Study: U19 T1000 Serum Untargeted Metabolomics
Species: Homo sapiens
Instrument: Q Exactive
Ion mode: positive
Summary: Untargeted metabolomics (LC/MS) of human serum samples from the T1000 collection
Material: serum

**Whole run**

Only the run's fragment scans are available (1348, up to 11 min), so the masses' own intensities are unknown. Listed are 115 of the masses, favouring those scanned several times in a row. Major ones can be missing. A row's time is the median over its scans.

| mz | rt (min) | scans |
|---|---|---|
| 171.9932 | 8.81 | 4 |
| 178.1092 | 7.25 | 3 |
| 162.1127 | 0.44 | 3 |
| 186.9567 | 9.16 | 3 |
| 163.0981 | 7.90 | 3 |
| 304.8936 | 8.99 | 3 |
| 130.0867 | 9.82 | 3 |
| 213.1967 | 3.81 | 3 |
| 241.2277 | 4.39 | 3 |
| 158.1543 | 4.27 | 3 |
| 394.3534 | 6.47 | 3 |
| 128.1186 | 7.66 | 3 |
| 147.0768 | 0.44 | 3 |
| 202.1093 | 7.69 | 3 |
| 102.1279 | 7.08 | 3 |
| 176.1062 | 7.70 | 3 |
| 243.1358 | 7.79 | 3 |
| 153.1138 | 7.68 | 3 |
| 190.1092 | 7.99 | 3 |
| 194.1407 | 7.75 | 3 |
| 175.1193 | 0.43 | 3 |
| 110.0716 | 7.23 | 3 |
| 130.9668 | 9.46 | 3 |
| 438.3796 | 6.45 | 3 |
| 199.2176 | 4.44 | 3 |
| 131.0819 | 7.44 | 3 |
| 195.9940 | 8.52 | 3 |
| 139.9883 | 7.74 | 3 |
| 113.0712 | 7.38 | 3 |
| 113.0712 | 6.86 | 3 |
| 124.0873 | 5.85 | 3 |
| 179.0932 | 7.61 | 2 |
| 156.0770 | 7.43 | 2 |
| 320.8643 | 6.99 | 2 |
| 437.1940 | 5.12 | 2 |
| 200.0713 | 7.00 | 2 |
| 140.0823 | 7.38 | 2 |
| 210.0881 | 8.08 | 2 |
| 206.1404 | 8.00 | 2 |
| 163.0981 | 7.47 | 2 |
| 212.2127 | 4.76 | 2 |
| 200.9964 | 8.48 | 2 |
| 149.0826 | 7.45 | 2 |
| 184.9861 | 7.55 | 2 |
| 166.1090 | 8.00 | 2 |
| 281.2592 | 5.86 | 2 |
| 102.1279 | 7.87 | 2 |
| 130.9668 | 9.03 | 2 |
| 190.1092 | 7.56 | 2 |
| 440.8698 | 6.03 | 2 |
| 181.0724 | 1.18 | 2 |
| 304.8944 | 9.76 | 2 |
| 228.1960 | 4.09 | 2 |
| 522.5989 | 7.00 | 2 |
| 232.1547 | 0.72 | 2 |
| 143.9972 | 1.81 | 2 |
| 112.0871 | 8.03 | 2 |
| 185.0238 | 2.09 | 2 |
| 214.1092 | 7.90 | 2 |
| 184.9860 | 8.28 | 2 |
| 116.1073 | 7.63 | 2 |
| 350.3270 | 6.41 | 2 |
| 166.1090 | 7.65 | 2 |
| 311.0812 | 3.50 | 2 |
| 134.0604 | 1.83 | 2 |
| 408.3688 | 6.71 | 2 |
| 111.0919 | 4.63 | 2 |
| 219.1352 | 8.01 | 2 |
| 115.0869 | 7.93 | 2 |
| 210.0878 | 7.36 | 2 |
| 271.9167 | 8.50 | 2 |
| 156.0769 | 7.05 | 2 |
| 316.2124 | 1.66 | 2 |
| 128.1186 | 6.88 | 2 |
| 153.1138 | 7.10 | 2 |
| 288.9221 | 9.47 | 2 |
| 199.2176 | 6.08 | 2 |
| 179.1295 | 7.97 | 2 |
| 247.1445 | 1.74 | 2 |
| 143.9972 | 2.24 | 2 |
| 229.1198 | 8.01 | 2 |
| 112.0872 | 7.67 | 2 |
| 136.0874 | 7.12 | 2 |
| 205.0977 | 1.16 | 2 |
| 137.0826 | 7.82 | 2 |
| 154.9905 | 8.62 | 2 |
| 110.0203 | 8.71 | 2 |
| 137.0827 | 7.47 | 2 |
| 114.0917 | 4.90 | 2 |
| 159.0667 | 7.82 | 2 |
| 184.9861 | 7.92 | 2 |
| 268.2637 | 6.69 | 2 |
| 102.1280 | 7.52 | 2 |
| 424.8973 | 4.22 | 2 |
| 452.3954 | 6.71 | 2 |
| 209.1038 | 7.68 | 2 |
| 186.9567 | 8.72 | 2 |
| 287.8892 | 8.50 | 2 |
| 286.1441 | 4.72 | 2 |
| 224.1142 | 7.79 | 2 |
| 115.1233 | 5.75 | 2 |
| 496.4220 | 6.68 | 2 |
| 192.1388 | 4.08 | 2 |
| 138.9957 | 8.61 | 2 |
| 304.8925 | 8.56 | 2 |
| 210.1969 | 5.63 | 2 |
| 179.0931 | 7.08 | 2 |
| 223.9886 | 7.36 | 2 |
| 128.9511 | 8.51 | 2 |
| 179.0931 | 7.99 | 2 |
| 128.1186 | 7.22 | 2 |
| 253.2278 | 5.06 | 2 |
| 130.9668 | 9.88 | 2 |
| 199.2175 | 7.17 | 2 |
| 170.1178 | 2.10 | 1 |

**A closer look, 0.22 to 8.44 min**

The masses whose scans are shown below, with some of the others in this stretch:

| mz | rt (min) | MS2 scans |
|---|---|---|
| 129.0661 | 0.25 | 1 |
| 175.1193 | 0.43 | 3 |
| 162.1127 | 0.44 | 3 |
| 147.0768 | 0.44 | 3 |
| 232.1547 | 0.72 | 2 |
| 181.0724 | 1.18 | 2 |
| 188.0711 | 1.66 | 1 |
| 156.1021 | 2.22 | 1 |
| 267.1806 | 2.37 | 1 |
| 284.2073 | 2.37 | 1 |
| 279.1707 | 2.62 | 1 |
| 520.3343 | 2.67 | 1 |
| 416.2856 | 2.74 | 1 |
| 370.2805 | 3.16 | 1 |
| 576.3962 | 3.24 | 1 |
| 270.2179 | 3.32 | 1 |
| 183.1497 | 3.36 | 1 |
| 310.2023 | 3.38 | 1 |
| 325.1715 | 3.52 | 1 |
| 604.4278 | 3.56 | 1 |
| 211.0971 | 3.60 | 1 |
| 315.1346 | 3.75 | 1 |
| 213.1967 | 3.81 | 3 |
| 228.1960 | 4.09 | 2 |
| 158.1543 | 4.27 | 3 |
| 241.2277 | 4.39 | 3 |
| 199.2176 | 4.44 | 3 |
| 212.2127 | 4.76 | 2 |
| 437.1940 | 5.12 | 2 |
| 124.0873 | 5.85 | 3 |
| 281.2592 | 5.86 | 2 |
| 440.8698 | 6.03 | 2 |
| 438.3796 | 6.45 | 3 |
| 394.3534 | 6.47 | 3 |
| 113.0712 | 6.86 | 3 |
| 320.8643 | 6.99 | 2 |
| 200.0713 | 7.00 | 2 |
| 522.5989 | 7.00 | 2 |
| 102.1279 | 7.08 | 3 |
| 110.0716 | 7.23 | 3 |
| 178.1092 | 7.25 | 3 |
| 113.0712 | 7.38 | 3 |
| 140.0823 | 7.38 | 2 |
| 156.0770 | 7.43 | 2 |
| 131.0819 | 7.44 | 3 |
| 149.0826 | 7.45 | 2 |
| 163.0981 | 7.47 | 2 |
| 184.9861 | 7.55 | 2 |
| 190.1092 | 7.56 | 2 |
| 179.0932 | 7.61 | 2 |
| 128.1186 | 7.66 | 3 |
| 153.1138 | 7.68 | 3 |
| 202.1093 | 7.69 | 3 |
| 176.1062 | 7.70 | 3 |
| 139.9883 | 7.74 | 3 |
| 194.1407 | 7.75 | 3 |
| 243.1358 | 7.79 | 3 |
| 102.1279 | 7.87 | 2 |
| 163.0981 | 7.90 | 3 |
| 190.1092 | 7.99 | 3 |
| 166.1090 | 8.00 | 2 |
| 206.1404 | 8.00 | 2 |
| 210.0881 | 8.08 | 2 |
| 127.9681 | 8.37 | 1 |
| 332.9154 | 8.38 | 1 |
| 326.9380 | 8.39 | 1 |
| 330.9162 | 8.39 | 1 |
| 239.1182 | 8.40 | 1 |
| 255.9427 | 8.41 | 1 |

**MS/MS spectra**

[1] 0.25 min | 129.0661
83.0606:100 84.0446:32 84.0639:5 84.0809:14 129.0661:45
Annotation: The ion is C5H9N2O2+. Estimated probability 1.00.
Peak formulas, by exact mass: m/z 83.0606 C4H7N2+ loss of CH2O2; m/z 84.0446 C4H6NO+ loss of CH3NO; m/z 129.0661 C5H9N2O2+ (precursor)

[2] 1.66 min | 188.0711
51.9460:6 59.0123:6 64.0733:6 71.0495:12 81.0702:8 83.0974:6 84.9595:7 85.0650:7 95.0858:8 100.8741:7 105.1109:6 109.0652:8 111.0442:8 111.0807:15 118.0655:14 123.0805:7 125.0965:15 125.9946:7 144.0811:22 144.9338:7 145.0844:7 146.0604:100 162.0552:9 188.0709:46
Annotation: The ion is C11H10NO2+. Estimated probability 0.98.
Peak formulas, by exact mass: m/z 59.0123 C2H3O2+; m/z 111.0442 C6H7O2+ loss of C5H3N; m/z 118.0655 C8H8N+ loss of C3H2O2; m/z 144.0811 C10H10N+ loss of CO2; m/z 146.0604 C9H8NO+ loss of C2H2O; m/z 162.0552 C9H8NO2+ loss of C2H2; m/z 188.0709 C11H10NO2+ (precursor)

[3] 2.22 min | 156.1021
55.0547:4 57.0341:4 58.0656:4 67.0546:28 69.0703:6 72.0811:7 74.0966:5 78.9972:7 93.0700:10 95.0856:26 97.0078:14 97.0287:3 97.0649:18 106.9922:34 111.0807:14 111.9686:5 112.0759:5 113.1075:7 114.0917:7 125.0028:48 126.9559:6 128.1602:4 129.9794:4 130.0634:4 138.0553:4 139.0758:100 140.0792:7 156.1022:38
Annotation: The ion is C8H14NO2+. Estimated probability 0.98.
Peak formulas, by exact mass: m/z 58.0656 C3H8N+ loss of C5H6O2; m/z 67.0546 C5H7+ loss of C3H7NO2; m/z 69.0703 C5H9+ loss of C3H5NO2; m/z 72.0811 C4H10N+ loss of C4H4O2; m/z 74.0966 C4H12N+ loss of C4H2O2; m/z 93.0700 C7H9+ loss of CH5NO2; m/z 95.0856 C7H11+ loss of CH3NO2; m/z 97.0649 C6H9O+ loss of C2H5NO; m/z 111.0807 C7H11O+ loss of CH3NO; m/z 112.0759 C6H10NO+ loss of C2H4O; m/z 114.0917 C6H12NO+ loss of C2H2O; m/z 139.0758 C8H11O2+ loss of NH3; m/z 156.1022 C8H14NO2+ (precursor)

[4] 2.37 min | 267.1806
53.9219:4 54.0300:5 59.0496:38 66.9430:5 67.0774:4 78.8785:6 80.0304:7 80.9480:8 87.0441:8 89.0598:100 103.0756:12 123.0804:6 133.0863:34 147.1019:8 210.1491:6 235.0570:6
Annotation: C12H27O6+; most likely C12H26O6 as [M+H]+. No structure assigned. Estimated probability 0.96. Likely class: Organooxygen compounds.
Peak formulas, by exact mass: m/z 59.0496 C3H7O+; m/z 87.0441 C4H7O2+; m/z 89.0598 C4H9O2+; m/z 103.0756 C5H11O2+; m/z 123.0804 C8H11O+; m/z 133.0863 C6H13O3+; m/z 147.1019 C7H15O3+
Ranked candidates for C12H26O6 [M+H]+: CC(O)COCCOCCOCCOCC(C)O, p=8%; CC(CO)OCCOCCOCCOC(C)CO, p=5%; OCCCOCCOCCOCCOCCCO, p=5%; CC(CO)OCC(C)OCCOCCOCCO (in silico), p=4%; CC(O)COC(C)COCCOCCOCCO (in silico), p=3%; none of these, p=75%

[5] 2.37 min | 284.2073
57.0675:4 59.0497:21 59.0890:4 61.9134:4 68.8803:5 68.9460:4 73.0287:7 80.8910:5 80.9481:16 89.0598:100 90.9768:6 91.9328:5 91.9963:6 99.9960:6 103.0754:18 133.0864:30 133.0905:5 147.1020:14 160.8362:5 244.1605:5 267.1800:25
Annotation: Elutes with scan 4, and together they fit one molecule, C12H26O6, as [M+H]+ there and [M+NH4]+ here. So this ion is probably C12H30NO6+.
Peak formulas, by exact mass: m/z 59.0497 C3H7O+; m/z 73.0287 C3H5O2+; m/z 89.0598 C4H9O2+; m/z 103.0754 C5H11O2+; m/z 133.0864 C6H13O3+; m/z 147.1020 C7H15O3+; m/z 267.1800 C12H27O6+ loss of NH3
Ranked candidates for C12H26O6 [M+NH4]+: CC(CO)OCC(C)OCCOCCOCCO (in silico), p=5%; CC(O)COC(C)COCCOCCOCCO (in silico), p=5%; COCCOCCOCCOCCOC(C)CO, p=3%; none of these, p=87%

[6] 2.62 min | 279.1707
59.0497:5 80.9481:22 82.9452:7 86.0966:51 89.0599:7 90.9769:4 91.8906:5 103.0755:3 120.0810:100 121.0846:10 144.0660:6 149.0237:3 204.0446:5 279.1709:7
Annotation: C15H23N2O3+; most likely C15H22N2O3 as [M+H]+. No structure assigned. Estimated probability 0.96. Likely class: Carboxylic acids and derivatives.
Peak formulas, by exact mass: m/z 59.0497 C3H7O+; m/z 86.0966 C5H12N+; m/z 120.0810 C8H10N+; m/z 144.0660 C6H10NO3+; m/z 279.1709 C15H23N2O3+ (precursor)

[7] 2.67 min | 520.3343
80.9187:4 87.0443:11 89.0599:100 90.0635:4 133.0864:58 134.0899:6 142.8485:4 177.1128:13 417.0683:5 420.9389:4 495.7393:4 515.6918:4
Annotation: undecaethylene glycol, C22H46O12, [M+NH4]+, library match (level 2). SMILES OCCOCCOCCOCCOCCOCCOCCOCCOCCOCCOCCO. Compound class: Organic oxygen compounds / Organooxygen compounds.
Peak formulas, by exact mass: m/z 87.0443 C4H7O2+; m/z 89.0599 C4H9O2+ (piece *CCOCCO); m/z 133.0864 C6H13O3+ (piece *CCOCCOCCO); m/z 177.1128 C8H17O4+ (piece *CCOCCOCCOCCO)

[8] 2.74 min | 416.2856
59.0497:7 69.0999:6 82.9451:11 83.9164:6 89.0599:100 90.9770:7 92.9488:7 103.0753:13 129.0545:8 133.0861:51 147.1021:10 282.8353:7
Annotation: C18H42NO9+; most likely C18H38O9 as [M+NH4]+. No structure assigned. Estimated probability 0.95. Likely class: Organooxygen compounds.
Peak formulas, by exact mass: m/z 59.0497 C3H7O+; m/z 89.0599 C4H9O2+; m/z 103.0753 C5H11O2+; m/z 129.0545 C6H9O3+; m/z 133.0861 C6H13O3+; m/z 147.1021 C7H15O3+
Ranked candidates for C18H38O9 [M+NH4]+: CC(O)COC(C)COCCOCCOCCOCCOCCOCCO (in silico), p=13%; COCCOCCOCCOCCOCCOCCOCCOCCCO, p=5%; COCCOCCOCCOCCOCCOCCOCCOCCOC, p=5%; CC(CO)OCC(C)OCCOCCOCCOCCOCCOCCO (in silico), p=3%; none of these, p=74%

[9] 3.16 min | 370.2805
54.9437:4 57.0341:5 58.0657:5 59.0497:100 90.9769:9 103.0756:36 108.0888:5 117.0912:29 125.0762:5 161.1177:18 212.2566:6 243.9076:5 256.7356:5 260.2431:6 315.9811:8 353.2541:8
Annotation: C17H40NO7+; most likely C17H36O7 as [M+NH4]+. No structure assigned. Estimated probability 0.95. Likely class: Organooxygen compounds.
Peak formulas, by exact mass: m/z 57.0341 C3H5O+; m/z 59.0497 C3H7O+; m/z 103.0756 C5H11O2+; m/z 117.0912 C6H13O2+; m/z 161.1177 C8H17O3+; m/z 353.2541 C17H37O7+ loss of NH3
Ranked candidates for C17H36O7 [M+NH4]+: CC(O)COC(C)COC(C)COC(C)COC(C)COCCO (in silico), p=10%; CC(CO)OCC(C)OCC(C)OCC(C)OCC(C)OCCO (in silico), p=3%; none of these, p=87%

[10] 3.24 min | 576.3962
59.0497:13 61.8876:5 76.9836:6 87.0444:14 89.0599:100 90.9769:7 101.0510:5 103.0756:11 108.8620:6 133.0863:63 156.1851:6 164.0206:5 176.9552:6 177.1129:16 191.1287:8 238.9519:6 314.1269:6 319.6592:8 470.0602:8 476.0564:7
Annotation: C26H58NO12+; most likely C26H54O12 as [M+NH4]+. No structure assigned. Estimated probability 0.94.
Peak formulas, by exact mass: m/z 59.0497 C3H7O+; m/z 87.0444 C4H7O2+; m/z 89.0599 C4H9O2+; m/z 103.0756 C5H11O2+; m/z 133.0863 C6H13O3+; m/z 177.1129 C8H17O4+; m/z 191.1287 C9H19O4+
Ranked candidates for C26H54O12 [M+NH4]+: COCCOCCOCCOCCOCCOCCOCCOCCOCCOCCOCCOC(C)C, p=21%; CCCOCCOCCOCCOCCOCCOCCOCCOCCOCCOCCOCCOC, p=9%; CCCOCCOCCOCCOCC(COCCOCCOCCOC)OCCOCCOCCOC, p=4%; none of these, p=66%

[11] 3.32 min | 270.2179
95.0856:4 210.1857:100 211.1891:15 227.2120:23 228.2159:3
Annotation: C14H28N3O2+; most likely C14H27N3O2 as [M+H]+. No structure assigned. Estimated probability 0.90.
Peak formulas, by exact mass: m/z 210.1857 C13H24NO+ loss of CH4N2O; m/z 227.2120 C13H27N2O+ loss of HNCO

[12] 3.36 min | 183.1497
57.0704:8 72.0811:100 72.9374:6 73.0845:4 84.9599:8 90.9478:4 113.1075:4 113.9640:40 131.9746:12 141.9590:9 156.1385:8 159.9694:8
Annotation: C10H19N2O+; most likely C10H18N2O as [M+H]+. No structure assigned. Estimated probability 0.95.
Peak formulas, by exact mass: m/z 57.0704 C4H9+; m/z 72.0811 C4H10N+; m/z 113.1075 C6H13N2+ loss of C4H6O; m/z 156.1385 C9H18NO+ loss of HCN

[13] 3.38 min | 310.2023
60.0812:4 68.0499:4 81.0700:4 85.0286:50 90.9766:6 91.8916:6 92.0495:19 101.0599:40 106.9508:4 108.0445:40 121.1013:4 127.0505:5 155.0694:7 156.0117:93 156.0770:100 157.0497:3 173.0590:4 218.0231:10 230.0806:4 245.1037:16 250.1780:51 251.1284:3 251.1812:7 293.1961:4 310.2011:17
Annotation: CAR 10:3, C17H27NO4, [M+H]+; acylcarnitine by its class-specific fragments.
Peak formulas, by exact mass: m/z 68.0499 C4H6N+; m/z 81.0700 C6H9+; m/z 85.0286 C4H5O2+; m/z 92.0495 C6H6N+; m/z 101.0599 C5H9O2+; m/z 108.0445 C6H6NO+; m/z 121.1013 C9H13+; m/z 310.2011 C17H28NO4+ (precursor)

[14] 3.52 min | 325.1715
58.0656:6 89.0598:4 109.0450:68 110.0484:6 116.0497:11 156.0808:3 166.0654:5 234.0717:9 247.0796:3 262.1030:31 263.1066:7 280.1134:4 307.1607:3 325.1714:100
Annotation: [M+H]+ of Citalopram (C20H21FN2O); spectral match. CN(C)CCCC1(c2ccc(F)cc2)OCc2cc(C#N)ccc21. (Benzene and substituted derivatives).
Peak formulas, by exact mass: m/z 58.0656 C3H8N+ dimethyliminium; m/z 109.0450 C7H6F+ fluorobenzyl; m/z 116.0497 C8H6N+; m/z 156.0808 C11H10N+; m/z 166.0654 C12H8N+; m/z 262.1030 C18H13FN+; m/z 280.1134 C18H15FNO+ loss of C2H7N; m/z 307.1607 C20H20FN2+ loss of H2O; m/z 325.1714 C20H22FN2O+ (precursor)

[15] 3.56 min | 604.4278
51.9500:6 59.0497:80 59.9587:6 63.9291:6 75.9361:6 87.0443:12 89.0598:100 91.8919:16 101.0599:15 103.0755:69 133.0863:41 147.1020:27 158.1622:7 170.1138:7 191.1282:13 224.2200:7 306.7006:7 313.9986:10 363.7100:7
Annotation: C28H62NO12+; most likely C28H58O12 as [M+NH4]+. No structure assigned. Estimated probability 0.91. Likely class: Organooxygen compounds.
Peak formulas, by exact mass: m/z 59.0497 C3H7O+; m/z 87.0443 C4H7O2+; m/z 89.0598 C4H9O2+; m/z 101.0599 C5H9O2+; m/z 103.0755 C5H11O2+; m/z 133.0863 C6H13O3+; m/z 147.1020 C7H15O3+; m/z 191.1282 C9H19O4+

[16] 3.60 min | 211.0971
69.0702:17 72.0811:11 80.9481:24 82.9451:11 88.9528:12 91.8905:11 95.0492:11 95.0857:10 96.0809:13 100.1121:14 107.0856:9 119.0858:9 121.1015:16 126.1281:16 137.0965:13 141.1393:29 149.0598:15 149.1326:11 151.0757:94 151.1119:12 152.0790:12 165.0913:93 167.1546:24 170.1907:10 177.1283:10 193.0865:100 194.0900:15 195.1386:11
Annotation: C11H15O4+; most likely C11H14O4 as [M+H]+. No structure assigned. Estimated probability 0.91.
Peak formulas, by exact mass: m/z 69.0702 C5H9+; m/z 95.0492 C6H7O+; m/z 95.0857 C7H11+; m/z 107.0856 C8H11+; m/z 119.0858 C9H11+ loss of C2H4O4; m/z 121.1015 C9H13+ loss of C2H2O4; m/z 137.0965 C9H13O+ loss of C2H2O3; m/z 149.0598 C9H9O2+ loss of C2H6O2; m/z 151.0757 C9H11O2+ loss of C2H4O2; m/z 165.0913 C10H13O2+ loss of CH2O2; m/z 193.0865 C11H13O3+ loss of H2O
Ranked candidates for C11H14O4 [M+H]+: 3-(3,5-dimethoxyphenyl)propanoic acid, COc1cc(CCC(=O)O)cc(OC)c1, p=41%; none of these, p=59%

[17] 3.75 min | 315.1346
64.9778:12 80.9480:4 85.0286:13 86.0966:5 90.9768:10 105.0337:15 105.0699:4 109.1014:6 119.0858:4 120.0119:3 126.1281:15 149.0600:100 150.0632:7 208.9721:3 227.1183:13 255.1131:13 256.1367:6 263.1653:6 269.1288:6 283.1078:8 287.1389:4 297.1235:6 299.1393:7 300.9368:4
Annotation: C17H19N2O4+; most likely C17H18N2O4 as [M+H]+. No structure assigned. Estimated probability 0.75.
Peak formulas, by exact mass: m/z 85.0286 C4H5O2+; m/z 86.0966 C5H12N+; m/z 105.0337 C7H5O+; m/z 109.1014 C8H13+; m/z 149.0600 C9H9O2+; m/z 227.1183 C14H15N2O+ loss of C3H4O3; m/z 255.1131 C15H15N2O2+ loss of C2H4O2; m/z 269.1288 C16H17N2O2+ loss of CH2O2; m/z 283.1078 C16H15N2O3+ loss of CH4O; m/z 287.1389 C16H19N2O3+ loss of CO; m/z 297.1235 C17H17N2O3+ loss of H2O

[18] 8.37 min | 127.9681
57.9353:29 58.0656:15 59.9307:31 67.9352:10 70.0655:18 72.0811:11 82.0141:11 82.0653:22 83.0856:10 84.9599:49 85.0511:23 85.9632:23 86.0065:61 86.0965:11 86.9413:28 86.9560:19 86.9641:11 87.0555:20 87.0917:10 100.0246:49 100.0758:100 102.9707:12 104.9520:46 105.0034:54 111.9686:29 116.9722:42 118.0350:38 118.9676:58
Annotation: Not annotated.

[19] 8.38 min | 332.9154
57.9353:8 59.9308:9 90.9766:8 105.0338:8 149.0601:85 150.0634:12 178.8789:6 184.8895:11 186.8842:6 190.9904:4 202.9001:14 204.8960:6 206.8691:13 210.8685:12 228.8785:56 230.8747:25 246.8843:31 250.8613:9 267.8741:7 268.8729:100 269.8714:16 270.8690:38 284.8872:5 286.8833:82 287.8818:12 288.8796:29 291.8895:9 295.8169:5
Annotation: Likely inorganic or metal-containing ion. Estimated probability 0.80.

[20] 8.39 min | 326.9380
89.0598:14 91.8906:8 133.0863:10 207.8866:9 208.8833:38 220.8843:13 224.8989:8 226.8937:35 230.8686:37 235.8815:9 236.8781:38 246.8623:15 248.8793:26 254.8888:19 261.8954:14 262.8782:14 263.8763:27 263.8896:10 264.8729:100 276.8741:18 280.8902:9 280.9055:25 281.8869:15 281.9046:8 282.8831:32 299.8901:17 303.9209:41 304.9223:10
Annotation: Likely inorganic or metal-containing ion. Estimated probability 0.80.

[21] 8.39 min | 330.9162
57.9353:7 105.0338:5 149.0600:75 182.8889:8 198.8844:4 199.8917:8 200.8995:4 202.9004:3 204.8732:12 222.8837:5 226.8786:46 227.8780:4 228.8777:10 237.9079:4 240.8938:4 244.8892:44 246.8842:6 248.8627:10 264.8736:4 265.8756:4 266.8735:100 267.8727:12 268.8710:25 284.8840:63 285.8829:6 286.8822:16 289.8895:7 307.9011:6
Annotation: Likely inorganic or metal-containing ion. Estimated probability 0.80.

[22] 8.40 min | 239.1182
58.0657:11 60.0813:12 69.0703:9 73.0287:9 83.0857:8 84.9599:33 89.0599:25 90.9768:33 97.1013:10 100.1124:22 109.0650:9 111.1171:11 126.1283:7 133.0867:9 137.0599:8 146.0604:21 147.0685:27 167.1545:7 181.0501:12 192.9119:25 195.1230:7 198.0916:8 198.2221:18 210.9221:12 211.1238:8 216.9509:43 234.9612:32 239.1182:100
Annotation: Tentative composition C15H15N2O+. The call may need more than this one scan. Much of the strong signal is not assigned to this ion.

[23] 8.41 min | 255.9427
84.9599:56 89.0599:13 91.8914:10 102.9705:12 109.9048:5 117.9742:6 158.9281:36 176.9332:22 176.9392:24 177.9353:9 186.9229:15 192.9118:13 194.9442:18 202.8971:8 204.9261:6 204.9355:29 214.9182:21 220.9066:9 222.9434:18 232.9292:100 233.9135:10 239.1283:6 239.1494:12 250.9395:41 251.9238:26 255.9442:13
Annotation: Likely inorganic or metal-containing ion. Estimated probability 0.80.

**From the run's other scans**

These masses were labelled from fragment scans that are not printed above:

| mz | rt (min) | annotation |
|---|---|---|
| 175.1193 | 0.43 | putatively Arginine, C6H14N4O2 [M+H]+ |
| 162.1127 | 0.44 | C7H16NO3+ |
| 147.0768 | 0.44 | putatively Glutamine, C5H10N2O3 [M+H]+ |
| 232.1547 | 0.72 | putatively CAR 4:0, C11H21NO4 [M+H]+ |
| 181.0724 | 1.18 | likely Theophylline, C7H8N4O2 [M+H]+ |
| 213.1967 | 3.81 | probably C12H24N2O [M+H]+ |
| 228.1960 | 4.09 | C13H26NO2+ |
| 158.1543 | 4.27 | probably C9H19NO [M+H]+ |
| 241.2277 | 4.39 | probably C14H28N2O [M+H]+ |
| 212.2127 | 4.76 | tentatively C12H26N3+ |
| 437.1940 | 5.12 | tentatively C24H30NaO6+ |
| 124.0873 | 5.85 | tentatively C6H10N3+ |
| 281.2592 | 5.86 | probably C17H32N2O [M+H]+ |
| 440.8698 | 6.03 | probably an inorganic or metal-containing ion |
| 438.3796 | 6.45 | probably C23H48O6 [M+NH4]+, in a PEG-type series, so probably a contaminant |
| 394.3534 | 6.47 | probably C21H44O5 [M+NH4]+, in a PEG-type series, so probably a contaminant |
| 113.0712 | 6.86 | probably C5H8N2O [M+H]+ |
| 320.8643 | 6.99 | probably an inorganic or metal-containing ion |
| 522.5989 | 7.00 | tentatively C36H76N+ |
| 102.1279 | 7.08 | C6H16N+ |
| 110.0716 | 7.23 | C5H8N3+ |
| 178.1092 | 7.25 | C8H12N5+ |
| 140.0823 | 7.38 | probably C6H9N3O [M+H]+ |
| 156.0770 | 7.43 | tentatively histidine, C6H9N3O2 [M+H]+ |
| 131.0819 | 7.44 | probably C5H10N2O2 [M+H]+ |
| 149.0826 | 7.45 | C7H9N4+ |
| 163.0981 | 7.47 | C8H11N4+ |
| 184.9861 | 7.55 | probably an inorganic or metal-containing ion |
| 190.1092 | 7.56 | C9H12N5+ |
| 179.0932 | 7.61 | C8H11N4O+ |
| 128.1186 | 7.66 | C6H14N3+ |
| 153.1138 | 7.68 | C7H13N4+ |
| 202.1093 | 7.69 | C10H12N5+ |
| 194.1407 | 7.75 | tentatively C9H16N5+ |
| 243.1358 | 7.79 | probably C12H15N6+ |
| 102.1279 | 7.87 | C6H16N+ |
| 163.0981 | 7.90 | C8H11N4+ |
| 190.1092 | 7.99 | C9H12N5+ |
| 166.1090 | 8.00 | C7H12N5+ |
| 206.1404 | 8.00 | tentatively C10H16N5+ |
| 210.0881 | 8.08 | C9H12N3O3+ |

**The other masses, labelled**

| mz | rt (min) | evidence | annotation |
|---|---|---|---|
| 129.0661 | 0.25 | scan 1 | C5H9N2O2+ |
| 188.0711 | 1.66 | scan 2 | C11H10NO2+ |
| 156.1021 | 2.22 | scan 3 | C8H14NO2+ |
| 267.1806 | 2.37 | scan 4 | probably C12H26O6 [M+H]+ |
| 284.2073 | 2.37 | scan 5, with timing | probably [M+NH4]+ of the molecule that gives 267.1806 (C12H26O6) |
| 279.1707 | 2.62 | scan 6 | probably C15H22N2O3 [M+H]+ |
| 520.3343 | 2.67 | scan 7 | putatively undecaethylene glycol, C22H46O12 [M+NH4]+, usually a lab contaminant |
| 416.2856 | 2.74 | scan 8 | probably C18H38O9 [M+NH4]+ |
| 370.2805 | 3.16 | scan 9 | probably C17H36O7 [M+NH4]+, in a PEG-type series, so probably a contaminant |
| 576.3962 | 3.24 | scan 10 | probably C26H54O12 [M+NH4]+ |
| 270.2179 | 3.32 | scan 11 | probably C14H27N3O2 [M+H]+ |
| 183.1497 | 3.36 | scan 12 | probably C10H18N2O [M+H]+ |
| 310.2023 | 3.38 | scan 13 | CAR 10:3, C17H27NO4 [M+H]+ |
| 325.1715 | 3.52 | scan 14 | putatively Citalopram, C20H21FN2O [M+H]+ |
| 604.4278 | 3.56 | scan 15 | probably C28H58O12 [M+NH4]+ |
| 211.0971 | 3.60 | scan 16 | probably C11H14O4 [M+H]+ |
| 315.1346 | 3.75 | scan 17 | probably C17H18N2O4 [M+H]+ |
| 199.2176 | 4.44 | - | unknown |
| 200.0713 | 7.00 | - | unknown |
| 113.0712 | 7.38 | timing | probably [M+H-H2O]+ of the molecule that gives 131.0819 (C5H10N2O2) |
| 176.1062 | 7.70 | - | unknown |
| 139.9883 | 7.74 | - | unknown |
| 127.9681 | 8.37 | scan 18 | unknown |
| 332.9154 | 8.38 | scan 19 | probably an inorganic or metal-containing ion |
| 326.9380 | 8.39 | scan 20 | probably an inorganic or metal-containing ion |
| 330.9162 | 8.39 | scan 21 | probably an inorganic or metal-containing ion |
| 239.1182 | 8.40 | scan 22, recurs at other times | tentatively C15H15N2O+ (the spectrum may be mixed) (perhaps background, or a peak's tail) |
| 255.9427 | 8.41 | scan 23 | probably an inorganic or metal-containing ion |

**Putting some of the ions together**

- At 2.37 min, 2 masses probably come from one molecule, C12H26O6: 267.1806 [M+H]+ and 284.2073 [M+NH4]+.
- At 7.44 min, 2 masses probably come from one molecule, C5H10N2O2: 131.0819 [M+H]+ and 113.0712 [M+H-H2O]+.